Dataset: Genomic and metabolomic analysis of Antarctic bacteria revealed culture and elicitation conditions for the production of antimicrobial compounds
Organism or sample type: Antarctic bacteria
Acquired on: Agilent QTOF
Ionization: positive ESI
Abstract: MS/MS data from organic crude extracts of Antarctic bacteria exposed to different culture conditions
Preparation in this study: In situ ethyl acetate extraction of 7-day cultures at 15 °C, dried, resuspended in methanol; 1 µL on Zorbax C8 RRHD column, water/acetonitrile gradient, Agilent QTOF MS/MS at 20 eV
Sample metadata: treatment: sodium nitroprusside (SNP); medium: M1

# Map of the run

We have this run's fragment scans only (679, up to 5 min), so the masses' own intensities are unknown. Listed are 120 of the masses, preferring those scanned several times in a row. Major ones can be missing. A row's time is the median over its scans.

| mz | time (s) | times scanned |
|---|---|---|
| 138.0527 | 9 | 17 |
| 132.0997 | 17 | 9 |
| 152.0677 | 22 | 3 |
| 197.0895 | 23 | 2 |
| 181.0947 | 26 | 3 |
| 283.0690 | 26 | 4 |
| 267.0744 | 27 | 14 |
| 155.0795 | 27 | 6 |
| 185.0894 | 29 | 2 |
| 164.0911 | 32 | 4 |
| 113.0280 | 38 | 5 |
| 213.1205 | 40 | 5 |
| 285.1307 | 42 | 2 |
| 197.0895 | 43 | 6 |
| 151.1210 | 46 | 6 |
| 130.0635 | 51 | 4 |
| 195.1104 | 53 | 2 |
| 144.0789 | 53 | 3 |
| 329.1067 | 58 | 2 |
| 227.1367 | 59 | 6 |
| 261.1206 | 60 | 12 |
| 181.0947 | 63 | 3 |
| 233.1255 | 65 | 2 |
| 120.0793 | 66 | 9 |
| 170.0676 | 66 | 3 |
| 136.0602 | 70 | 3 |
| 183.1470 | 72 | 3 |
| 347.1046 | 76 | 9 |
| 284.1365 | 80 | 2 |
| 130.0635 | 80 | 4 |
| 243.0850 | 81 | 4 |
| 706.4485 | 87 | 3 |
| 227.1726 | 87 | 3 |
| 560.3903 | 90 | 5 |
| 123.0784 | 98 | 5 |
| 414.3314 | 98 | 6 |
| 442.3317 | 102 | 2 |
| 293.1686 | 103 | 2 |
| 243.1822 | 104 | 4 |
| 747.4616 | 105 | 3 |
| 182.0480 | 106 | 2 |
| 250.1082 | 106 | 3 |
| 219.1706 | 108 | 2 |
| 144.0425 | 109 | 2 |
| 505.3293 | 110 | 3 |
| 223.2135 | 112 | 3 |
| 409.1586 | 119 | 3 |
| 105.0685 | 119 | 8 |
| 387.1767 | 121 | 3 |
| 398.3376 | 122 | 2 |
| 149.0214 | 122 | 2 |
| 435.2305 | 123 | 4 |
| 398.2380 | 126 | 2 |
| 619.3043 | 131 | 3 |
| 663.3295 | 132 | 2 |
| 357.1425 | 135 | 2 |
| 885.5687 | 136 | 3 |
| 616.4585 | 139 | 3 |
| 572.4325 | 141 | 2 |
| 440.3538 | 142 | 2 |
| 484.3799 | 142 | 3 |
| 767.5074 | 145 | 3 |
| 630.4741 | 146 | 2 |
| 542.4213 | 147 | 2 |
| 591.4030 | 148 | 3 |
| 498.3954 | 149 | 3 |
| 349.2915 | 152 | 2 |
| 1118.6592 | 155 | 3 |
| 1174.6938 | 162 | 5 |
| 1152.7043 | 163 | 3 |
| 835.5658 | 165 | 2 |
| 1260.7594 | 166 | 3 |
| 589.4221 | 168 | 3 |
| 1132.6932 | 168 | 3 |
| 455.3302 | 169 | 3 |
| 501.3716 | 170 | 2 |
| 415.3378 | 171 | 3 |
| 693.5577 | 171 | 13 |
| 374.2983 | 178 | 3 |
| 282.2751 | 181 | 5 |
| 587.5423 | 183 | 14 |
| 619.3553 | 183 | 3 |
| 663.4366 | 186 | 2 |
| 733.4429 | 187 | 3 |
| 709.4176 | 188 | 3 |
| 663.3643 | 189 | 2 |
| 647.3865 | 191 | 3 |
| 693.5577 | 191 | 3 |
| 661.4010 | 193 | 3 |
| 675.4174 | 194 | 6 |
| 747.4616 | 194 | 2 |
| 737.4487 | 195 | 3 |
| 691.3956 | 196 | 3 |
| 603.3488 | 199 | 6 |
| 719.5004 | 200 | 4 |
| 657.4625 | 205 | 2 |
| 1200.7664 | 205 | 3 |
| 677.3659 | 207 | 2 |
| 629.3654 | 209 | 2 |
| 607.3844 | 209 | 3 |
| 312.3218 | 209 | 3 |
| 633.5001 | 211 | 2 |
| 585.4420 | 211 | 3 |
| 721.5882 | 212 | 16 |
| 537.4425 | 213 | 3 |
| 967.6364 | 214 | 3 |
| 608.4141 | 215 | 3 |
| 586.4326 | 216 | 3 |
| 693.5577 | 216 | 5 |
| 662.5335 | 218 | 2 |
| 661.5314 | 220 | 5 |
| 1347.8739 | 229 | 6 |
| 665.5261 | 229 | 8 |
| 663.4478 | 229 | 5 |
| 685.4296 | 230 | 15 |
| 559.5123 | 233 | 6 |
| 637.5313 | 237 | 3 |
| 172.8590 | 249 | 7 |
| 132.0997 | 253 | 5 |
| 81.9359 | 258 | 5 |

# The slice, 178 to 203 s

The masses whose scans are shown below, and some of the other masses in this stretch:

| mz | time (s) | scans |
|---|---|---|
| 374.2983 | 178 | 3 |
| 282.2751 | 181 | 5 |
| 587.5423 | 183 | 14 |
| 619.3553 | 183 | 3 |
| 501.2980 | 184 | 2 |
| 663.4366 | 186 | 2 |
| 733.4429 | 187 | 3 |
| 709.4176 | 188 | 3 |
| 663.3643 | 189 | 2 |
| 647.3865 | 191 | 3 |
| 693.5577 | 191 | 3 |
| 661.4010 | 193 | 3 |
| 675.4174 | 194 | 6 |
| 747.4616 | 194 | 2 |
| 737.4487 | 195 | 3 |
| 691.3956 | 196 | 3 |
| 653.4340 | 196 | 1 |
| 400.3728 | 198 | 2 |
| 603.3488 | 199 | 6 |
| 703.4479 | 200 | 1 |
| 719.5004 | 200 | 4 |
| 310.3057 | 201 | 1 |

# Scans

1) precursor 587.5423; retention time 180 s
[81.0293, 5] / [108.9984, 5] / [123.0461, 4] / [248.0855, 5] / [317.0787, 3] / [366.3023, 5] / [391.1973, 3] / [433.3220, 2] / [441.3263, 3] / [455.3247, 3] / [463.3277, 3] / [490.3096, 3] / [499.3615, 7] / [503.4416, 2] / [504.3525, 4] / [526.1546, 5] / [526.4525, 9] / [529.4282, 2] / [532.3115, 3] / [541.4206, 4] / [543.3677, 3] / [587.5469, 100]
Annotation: Ion formula C36H72N2NaO2+; adduct and structure open. Another ion of the same compound would help confirm this.

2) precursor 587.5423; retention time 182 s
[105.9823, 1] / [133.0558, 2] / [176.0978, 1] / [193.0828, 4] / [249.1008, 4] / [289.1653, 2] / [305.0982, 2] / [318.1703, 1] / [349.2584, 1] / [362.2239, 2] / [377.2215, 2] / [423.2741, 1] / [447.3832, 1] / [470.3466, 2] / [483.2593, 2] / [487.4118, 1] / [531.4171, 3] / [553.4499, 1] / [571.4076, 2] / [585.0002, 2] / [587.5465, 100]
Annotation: Best ion formula, uncertain: C36H72N2NaO2+. Another ion of the same compound would help confirm this.

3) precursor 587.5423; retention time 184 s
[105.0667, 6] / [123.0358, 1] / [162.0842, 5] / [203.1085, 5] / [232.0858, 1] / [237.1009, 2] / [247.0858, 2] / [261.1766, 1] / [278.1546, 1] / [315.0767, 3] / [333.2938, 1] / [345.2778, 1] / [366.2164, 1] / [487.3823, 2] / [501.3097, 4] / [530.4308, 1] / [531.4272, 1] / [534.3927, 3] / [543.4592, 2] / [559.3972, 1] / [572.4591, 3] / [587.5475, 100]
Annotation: Best ion formula, uncertain: C36H72N2NaO2+. Another ion of the same compound would help confirm this.

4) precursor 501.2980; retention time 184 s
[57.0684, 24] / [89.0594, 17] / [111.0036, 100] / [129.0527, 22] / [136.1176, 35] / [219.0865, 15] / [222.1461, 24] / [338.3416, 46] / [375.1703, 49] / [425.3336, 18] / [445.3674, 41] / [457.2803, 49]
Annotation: Low-mass fragments fit 89.0594 C4H9O2+, 57.0684 C4H9+. Formula: undetermined. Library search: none.

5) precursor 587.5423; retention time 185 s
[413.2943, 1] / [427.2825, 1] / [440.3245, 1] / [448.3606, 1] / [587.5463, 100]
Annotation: Ion formula C36H72N2NaO2+; adduct and structure open. Another ion of the same compound would help confirm this.

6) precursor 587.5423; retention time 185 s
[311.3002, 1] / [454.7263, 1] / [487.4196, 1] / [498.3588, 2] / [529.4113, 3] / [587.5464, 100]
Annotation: Ion formula C36H72N2NaO2+; adduct and structure open. Another ion of the same compound would help confirm this.

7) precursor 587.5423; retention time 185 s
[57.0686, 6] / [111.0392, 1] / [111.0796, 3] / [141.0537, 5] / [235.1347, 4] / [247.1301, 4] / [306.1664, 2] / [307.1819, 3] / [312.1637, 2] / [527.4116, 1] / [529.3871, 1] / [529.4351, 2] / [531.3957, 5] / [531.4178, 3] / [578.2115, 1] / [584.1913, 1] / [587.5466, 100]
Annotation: Best ion formula, uncertain: C36H72N2NaO2+. Another ion of the same compound would help confirm this.

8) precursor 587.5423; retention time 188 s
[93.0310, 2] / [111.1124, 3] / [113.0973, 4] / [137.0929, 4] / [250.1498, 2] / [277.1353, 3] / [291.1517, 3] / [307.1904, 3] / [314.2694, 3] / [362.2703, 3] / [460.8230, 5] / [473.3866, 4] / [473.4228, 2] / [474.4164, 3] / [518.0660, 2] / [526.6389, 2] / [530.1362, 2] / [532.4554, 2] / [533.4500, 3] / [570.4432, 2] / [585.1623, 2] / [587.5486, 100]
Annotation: Ion formula C36H72N2NaO2+; adduct and structure open. Another ion of the same compound would help confirm this.

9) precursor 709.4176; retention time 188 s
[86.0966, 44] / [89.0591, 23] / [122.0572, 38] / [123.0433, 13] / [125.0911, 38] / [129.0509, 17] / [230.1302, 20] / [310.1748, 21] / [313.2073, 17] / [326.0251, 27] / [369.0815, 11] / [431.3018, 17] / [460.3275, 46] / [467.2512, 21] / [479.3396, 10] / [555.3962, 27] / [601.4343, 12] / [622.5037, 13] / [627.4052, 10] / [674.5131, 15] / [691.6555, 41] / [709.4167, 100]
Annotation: Low-mass fragments fit 89.0591 C4H9O2+, 86.0966 C5H12N+. Formula: undetermined. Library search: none.

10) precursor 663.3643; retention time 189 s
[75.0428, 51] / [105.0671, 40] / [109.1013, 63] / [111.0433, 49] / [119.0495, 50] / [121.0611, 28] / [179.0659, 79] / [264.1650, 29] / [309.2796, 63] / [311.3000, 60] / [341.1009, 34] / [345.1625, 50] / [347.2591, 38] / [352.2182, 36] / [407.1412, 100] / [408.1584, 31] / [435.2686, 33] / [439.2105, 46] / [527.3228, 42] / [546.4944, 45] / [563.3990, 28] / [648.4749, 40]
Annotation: Low-mass fragments fit 109.1013 C8H13+, 75.0428 C3H7O2+. Formula: undetermined. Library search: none.

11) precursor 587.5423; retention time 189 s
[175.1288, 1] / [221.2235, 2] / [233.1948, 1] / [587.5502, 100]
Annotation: Ion formula C36H72N2NaO2+; adduct and structure open. Another ion of the same compound would help confirm this.

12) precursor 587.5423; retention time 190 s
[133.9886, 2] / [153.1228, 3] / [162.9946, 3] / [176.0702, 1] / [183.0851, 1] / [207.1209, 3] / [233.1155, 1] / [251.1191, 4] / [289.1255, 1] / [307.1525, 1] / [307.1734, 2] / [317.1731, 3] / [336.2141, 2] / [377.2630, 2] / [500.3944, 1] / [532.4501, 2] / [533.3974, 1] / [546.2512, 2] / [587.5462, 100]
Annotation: Ion formula C36H72N2NaO2+; adduct and structure open. Another ion of the same compound would help confirm this.

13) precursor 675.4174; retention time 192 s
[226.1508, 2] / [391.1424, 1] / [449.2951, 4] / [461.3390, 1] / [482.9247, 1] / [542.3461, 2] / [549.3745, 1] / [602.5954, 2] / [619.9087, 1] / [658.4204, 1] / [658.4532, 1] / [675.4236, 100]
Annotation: Best ion formula, uncertain: C40H60NaO7+. This scan alone may not settle the call.

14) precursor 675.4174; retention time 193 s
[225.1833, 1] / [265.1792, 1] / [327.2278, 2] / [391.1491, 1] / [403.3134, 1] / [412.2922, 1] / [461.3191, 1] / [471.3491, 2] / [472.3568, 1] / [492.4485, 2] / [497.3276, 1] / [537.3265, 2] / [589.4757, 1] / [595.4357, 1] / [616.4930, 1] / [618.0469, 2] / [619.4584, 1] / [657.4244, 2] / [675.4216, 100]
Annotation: Likely formula C40H60O7 ([M+Na]+, ion C40H60NaO7+). This scan alone may not settle the call. Estimated probability 0.71.
Peak formulas, by exact mass: 675.4216 C40H60NaO7+ precursor; 497.3276 C31H45O5+; 471.3491 C30H47O4+; 461.3191 C26H46NaO5+; 403.3134 C24H44NaO3+; 391.1491 C22H24NaO5+

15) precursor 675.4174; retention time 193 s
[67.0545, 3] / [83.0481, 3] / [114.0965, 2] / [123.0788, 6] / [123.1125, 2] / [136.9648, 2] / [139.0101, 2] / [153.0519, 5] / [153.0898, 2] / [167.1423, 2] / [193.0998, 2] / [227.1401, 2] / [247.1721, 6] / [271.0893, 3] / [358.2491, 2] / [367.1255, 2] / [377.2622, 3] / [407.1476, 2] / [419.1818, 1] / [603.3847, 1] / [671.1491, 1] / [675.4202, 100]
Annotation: Best ion formula, uncertain: C40H60NaO7+. This scan alone may not settle the call. Estimated probability 0.75.
Peak formulas, by exact mass: 675.4202 C40H60NaO7+ precursor; 419.1818 C24H28NaO5+; 407.1476 C22H24NaO6+; 377.2622 C21H38NaO4+; 167.1423 C11H19O+; 153.0898 C9H13O2+; 153.0519 C6H10NaO3+; 83.0481 C5H7O+; 67.0545 C5H7+

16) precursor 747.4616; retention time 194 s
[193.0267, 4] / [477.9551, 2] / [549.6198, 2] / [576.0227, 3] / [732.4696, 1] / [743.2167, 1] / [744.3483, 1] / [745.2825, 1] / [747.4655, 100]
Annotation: Best ion formula, uncertain: C40H68NaO11+. This scan alone may not settle the call.

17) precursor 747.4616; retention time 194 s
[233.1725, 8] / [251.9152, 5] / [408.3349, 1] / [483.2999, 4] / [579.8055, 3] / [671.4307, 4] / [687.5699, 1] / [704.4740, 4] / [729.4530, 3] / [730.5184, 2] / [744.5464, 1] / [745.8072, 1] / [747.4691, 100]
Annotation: Ion formula C40H68NaO11+; adduct and structure open. This scan alone may not settle the call.

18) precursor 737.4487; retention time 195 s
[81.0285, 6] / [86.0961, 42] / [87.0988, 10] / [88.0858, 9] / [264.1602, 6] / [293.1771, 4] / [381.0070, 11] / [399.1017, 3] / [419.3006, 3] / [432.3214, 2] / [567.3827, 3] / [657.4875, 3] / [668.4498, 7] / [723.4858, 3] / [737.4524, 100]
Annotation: Low-mass fragments fit 88.0858 C3H10N3+, 86.0961 C5H12N+. Formula: undetermined. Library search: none.

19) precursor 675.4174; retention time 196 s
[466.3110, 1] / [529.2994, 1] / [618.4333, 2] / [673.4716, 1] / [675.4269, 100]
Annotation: Best ion formula, uncertain: C40H60NaO7+. This scan alone may not settle the call.

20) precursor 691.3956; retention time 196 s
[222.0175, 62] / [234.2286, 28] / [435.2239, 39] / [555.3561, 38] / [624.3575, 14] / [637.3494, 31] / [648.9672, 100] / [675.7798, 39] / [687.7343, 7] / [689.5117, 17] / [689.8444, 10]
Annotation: Elutes with scan 14, and together they fit one molecule, C40H60O7, as [M+Na]+ there and [M+K]+ here. So this ion is probably C40H60KO7+.

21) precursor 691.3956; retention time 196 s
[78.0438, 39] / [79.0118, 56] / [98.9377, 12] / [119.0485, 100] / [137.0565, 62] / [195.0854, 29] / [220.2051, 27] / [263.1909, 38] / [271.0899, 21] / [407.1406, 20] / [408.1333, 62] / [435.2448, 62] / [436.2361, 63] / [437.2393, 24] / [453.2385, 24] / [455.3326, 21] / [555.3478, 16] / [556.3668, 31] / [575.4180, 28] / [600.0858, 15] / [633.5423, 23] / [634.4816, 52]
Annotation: Comes out with scan 14, and the two masses fit one molecule, C40H60O7, as [M+Na]+ there and [M+K]+ here. The ion is then C40H60KO7+.
Peak formulas, by exact mass: 575.4180 C37H60KO2+; 453.2385 C26H38KO4+; 271.0899 C18H16K+; 195.0854 C7H15O6+; 119.0485 C8H7O+

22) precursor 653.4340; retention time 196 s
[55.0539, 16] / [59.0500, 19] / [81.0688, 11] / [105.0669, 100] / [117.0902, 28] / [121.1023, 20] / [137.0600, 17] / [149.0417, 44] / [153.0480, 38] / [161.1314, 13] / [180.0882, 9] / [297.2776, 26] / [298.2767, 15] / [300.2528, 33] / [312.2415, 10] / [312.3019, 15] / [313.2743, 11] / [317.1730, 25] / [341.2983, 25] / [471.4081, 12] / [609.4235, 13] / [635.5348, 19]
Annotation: Appears at about the same time as scan 14, and the two masses fit one molecule, C40H60O7, as [M+Na]+ there and [M+H]+ here. So this ion is probably C40H61O7+.

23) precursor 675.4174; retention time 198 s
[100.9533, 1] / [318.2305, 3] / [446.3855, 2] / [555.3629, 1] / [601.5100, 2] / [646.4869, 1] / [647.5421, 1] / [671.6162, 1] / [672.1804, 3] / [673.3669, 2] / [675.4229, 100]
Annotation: Best ion formula, uncertain: C40H60NaO7+. This scan alone may not settle the call.

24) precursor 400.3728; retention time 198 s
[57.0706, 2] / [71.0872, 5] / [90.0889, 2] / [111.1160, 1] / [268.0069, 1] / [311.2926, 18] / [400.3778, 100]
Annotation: Ion formula C24H50NO3+; adduct and structure open. This scan alone may not settle the call. Estimated probability 0.91.
Chance of each structure for C24H50NO3 [M]+: 2-hydroxyethyl-dimethyl-(2-octadecanoyloxyethyl)azanium, CCCCCCCCCCCCCCCCCC(=O)OCC[N+](C)(C)CCO 0.34; none of these 0.66
Peak formulas, by exact mass: 400.3778 C24H50NO3+ precursor; 311.2926 C20H39O2+; 111.1160 C8H15+; 57.0706 C4H9+

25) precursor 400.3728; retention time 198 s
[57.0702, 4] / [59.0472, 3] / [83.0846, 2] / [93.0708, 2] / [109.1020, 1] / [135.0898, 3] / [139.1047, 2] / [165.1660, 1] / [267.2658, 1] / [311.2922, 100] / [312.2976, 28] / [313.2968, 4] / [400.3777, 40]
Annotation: Best ion formula, uncertain: C24H50NO3+. This scan alone may not settle the call. Estimated probability 0.87.
Chance of each structure for C24H50NO3 [M]+: 2-hydroxyethyl-dimethyl-(2-octadecanoyloxyethyl)azanium, CCCCCCCCCCCCCCCCCC(=O)OCC[N+](C)(C)CCO 0.34; none of these 0.66
Peak formulas, by exact mass: 400.3777 C24H50NO3+ precursor; 311.2922 C20H39O2+

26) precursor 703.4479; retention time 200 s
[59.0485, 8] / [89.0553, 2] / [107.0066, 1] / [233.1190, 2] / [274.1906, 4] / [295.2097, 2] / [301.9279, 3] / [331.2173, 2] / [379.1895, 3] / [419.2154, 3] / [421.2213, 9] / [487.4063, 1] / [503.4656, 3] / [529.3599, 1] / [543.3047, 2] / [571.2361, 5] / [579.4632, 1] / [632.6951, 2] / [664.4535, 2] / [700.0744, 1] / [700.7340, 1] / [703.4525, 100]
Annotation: Likely formula C42H64O7 ([M+Na]+, ion C42H64NaO7+). This scan alone may not settle the call. Estimated probability 0.76.
Chance of each structure for C42H64O7 [M+Na]+: CCCCCCCCCCCCCCCCCC(=O)OCC(O)C1OC(c2ccc(C)c(C)c2)OC2COC(c3ccc(C)c(C)c3)OC21 0.35; none of these 0.65
Peak formulas, by exact mass: 703.4525 C42H64NaO7+ precursor; 543.3047 C33H44NaO5+; 529.3599 C34H50NaO3+; 487.4063 C30H56NaO3+; 419.2154 C25H32NaO4+; 295.2097 C14H31O6+; 59.0485 C3H7O+

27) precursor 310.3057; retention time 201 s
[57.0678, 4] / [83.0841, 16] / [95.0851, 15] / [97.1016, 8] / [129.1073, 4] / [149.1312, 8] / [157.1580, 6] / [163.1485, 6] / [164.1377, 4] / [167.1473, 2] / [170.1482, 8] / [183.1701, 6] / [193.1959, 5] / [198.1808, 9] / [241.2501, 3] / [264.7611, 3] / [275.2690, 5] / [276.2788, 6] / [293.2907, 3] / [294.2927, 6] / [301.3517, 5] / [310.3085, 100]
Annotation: Best ion formula, uncertain: C20H40NO+. This scan alone may not settle the call. Estimated probability 0.77.
Peak formulas, by exact mass: 310.3085 C20H40NO+ precursor; 241.2501 C16H33O+; 193.1959 C14H25+; 163.1485 C12H19+; 157.1580 C10H21O+; 149.1312 C11H17+; 97.1016 C7H13+; 95.0851 C7H11+; 83.0841 C6H11+

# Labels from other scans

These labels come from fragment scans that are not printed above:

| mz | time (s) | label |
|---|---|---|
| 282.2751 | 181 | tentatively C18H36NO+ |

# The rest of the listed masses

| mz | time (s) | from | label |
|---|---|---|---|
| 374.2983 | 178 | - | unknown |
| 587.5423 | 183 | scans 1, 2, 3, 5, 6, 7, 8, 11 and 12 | probably C36H72N2NaO2+ |
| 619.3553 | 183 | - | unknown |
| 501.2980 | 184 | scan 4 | unknown |
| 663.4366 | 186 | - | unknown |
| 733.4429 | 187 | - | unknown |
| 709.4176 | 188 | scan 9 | unknown |
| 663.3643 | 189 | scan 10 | unknown |
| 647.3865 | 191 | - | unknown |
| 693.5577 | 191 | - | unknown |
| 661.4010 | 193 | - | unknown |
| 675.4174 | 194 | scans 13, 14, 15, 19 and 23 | probably C40H60O7 [M+Na]+ |
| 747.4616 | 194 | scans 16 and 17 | tentatively C40H68NaO11+ |
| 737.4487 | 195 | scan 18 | unknown |
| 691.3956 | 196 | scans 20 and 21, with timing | probably [M+K]+ of the molecule that gives 675.4174 (C40H60O7) |
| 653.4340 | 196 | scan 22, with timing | probably [M+H]+ of the molecule that gives 675.4174 (C40H60O7) |
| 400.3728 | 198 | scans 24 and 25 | probably C24H50NO3+ |
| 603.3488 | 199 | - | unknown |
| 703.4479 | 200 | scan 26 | probably C42H64O7 [M+Na]+ |
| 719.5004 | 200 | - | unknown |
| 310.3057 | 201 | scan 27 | tentatively C20H40NO+ |

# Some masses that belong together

- At 194 s, 3 masses probably come from one molecule, C40H60O7: 675.4174 [M+Na]+, 653.4340 [M+H]+ and 691.3956 [M+K]+.